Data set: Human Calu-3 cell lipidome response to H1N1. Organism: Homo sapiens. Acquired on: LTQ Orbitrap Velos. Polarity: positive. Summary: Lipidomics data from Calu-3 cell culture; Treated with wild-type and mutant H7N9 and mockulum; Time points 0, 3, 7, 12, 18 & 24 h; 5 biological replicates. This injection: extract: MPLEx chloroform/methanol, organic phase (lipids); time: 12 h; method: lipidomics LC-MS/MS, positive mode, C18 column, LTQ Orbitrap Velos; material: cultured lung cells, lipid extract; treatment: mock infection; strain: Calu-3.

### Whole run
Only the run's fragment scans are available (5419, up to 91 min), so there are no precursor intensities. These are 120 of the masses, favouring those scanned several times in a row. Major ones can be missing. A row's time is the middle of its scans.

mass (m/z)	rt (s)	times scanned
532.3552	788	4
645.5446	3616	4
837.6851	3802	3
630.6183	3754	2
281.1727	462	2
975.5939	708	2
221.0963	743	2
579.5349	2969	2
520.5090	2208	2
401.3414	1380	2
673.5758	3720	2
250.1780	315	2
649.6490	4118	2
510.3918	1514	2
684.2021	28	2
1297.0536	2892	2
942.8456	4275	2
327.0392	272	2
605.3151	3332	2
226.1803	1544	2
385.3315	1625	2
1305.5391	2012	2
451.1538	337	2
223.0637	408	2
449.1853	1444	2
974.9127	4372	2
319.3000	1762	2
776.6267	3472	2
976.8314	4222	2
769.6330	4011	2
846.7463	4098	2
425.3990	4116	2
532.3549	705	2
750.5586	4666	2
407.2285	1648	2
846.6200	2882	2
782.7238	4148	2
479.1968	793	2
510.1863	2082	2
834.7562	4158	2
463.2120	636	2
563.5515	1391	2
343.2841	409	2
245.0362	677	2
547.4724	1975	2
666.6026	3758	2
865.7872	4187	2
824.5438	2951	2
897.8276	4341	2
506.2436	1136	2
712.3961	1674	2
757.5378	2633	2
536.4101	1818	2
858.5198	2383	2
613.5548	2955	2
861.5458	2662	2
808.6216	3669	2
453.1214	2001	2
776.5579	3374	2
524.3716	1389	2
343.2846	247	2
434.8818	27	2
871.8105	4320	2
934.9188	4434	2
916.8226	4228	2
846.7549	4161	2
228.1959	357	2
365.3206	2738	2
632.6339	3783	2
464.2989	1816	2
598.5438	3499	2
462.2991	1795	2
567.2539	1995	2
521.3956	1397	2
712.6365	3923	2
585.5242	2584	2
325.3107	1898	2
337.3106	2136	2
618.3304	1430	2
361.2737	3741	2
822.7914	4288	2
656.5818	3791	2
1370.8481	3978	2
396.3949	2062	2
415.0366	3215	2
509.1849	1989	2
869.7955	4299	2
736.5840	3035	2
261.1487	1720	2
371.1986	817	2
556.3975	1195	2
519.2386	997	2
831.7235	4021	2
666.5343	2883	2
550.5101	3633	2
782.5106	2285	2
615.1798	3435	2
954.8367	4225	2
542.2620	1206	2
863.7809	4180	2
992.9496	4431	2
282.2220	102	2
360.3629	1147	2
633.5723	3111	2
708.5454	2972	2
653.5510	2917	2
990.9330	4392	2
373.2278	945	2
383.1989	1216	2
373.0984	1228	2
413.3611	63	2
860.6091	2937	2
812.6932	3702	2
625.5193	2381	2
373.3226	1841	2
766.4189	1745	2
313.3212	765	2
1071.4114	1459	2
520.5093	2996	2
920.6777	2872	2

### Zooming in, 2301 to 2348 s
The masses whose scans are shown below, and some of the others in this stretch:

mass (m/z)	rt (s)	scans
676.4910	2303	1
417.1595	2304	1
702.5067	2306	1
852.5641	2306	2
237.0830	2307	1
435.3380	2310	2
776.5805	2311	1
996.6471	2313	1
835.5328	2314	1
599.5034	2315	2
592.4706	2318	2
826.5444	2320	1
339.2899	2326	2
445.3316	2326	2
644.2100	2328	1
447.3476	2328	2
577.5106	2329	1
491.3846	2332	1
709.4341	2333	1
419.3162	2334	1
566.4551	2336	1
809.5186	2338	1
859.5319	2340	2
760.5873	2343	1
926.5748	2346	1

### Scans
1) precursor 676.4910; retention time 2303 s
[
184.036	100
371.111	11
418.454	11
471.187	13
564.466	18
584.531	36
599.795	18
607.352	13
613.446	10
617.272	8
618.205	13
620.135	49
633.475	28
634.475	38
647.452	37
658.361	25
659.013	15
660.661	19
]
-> Probably PC 28:1, C36H70NO8P, as [M+H]+.

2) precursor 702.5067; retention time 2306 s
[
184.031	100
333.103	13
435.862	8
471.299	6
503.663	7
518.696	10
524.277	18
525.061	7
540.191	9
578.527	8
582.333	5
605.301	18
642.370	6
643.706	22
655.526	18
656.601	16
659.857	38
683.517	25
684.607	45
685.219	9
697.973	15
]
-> Best ion formula, uncertain: C38H73NO8P+.

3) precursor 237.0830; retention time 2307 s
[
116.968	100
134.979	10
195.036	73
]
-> Reads as inorganic or metal-containing ion.

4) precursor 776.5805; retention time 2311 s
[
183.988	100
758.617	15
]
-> Likely formula C42H82NO9P ([M+H]+, ion C42H83NO9P+). This scan alone may not settle the call.

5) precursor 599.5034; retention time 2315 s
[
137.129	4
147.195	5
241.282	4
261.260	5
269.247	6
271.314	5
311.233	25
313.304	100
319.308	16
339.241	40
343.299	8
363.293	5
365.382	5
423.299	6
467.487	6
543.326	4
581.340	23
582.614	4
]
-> Best ion formula, uncertain: C39H67O4+. Some main peaks are unassigned, so the spectrum may be mixed.

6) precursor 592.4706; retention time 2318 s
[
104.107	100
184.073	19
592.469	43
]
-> Likely formula C32H66NO6P ([M+H]+, ion C32H67NO6P+). Likely class: Glycerophospholipids.
Fragment ions:
104.107 = C5H14NO+
184.073 = C5H15NO4P+
592.469 = precursor

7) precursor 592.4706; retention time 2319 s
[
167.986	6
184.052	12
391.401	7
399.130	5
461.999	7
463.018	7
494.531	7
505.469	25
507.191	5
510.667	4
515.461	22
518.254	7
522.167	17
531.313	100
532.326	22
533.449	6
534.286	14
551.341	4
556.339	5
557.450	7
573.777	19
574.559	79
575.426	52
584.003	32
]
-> Composition C32H67NO6P+; not identified further. This scan alone may not settle the call.

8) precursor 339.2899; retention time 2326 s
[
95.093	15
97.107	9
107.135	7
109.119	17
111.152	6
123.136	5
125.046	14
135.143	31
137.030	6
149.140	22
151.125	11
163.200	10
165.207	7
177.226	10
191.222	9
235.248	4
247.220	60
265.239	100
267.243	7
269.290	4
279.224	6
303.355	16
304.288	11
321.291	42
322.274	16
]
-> Composition C21H39O3+; not identified further. This scan alone may not settle the call.

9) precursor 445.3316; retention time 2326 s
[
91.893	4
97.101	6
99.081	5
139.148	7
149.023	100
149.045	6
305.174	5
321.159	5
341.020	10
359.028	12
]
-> Likely formula C28H44O4 ([M+H]+, ion C28H45O4+).
Fragment ions:
97.101 = C7H13+
99.081 = C6H11O+
139.148 = C10H19+
149.023 = C8H5O3+
305.174 = C18H25O4+ loss of C10H20
Possible structures for C28H44O4 [M+H]+ (probability):
CCCCCCC=CCCOC(=O)c1ccccc1C(=O)OCCCCCCCCCC (in silico): 0.11
not listed: 0.89

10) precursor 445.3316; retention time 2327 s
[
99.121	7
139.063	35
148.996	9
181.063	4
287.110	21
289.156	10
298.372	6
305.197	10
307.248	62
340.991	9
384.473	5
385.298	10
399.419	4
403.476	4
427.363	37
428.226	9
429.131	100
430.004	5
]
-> Best ion formula, uncertain: C28H45O4+. This scan alone may not settle the call. Some main peaks are unassigned, so the spectrum may be mixed.

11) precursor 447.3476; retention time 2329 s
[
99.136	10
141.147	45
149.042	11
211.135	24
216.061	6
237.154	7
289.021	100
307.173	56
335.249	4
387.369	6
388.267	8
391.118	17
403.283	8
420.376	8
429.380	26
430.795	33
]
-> Best ion formula, uncertain: C28H47O4+. This scan alone may not settle the call. Some main peaks are unassigned, so the spectrum may be mixed.

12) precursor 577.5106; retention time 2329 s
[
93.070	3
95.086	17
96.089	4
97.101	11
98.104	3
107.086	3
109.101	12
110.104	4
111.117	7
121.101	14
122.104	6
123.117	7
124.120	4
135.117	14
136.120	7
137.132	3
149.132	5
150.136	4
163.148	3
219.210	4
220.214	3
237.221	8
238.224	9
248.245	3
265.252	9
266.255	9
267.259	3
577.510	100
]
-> By mass alone: 163.148 C12H19+, 149.132 C11H17+, 137.132 C10H17+, 135.117 C10H15+, 123.117 C9H15+, 121.101 C9H13+, 111.117 C8H15+, 109.101 C8H13+, 107.086 C8H11+, 97.101 C7H13+, 95.086 C7H11+, 93.070 C7H9+. No confident formula. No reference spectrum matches.

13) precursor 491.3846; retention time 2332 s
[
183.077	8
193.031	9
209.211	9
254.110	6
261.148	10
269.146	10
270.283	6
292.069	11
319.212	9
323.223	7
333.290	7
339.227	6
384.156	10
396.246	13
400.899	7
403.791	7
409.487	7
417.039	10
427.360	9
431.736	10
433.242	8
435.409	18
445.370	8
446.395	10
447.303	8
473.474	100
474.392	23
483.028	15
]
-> Best ion formula, uncertain: C29H51N2O4+. This scan alone may not settle the call. Some main peaks are unassigned, so the spectrum may be mixed.

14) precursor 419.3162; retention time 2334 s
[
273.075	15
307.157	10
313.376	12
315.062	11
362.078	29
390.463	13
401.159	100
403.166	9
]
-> Best ion formula, uncertain: C26H43O4+. This scan alone may not settle the call.

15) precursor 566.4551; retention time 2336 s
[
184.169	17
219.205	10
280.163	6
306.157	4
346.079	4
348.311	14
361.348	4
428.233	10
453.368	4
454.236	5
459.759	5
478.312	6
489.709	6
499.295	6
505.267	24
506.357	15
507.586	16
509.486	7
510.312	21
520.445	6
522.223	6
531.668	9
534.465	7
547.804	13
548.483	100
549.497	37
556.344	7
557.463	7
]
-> Composition C30H65NO6P+; not identified further. This scan alone may not settle the call.

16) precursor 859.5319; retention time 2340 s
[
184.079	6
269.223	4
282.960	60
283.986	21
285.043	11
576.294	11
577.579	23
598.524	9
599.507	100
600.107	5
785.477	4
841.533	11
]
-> Best ion formula, uncertain: C43H81NaO13P+. This scan alone may not settle the call.

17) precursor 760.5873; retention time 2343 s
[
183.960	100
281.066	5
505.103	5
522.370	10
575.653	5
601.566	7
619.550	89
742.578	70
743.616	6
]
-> Best ion formula, uncertain: C42H83NO8P+.

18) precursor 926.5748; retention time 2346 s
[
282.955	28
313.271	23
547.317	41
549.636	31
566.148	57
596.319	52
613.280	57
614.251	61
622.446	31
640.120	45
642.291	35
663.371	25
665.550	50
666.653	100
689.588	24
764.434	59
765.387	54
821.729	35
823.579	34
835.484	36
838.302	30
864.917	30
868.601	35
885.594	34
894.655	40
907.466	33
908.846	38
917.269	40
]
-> Best ion formula, uncertain: C49H85NO13P+.

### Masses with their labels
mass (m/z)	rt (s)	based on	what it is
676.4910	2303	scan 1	likely PC 28:1, C36H70NO8P [M+H]+
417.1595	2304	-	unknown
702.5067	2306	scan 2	tentatively C38H73NO8P+
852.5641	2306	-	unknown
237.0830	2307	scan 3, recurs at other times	probably an inorganic or metal-containing ion (perhaps background, or a peak's tail)
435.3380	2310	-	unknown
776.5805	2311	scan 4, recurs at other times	probably C42H82NO9P [M+H]+ (perhaps background, or a peak's tail)
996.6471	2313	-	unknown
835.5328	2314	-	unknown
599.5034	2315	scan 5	tentatively C39H67O4+ (the spectrum may be mixed)
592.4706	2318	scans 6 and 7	probably C32H66NO6P [M+H]+
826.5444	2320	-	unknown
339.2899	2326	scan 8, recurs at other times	probably C21H39O3+ (perhaps background, or a peak's tail)
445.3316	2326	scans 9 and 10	probably C28H44O4 [M+H]+
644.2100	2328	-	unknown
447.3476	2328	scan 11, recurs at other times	tentatively C28H47O4+ (the spectrum may be mixed) (perhaps background, or a peak's tail)
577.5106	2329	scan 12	unknown
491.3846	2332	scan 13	tentatively C29H51N2O4+ (the spectrum may be mixed)
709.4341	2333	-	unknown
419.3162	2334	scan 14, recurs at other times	tentatively C26H43O4+ (perhaps background, or a peak's tail)
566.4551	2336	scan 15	probably C30H65NO6P+
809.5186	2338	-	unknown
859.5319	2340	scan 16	tentatively C43H81NaO13P+
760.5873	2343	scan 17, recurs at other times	tentatively C42H83NO8P+ (perhaps background, or a peak's tail)
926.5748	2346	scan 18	tentatively C49H85NO13P+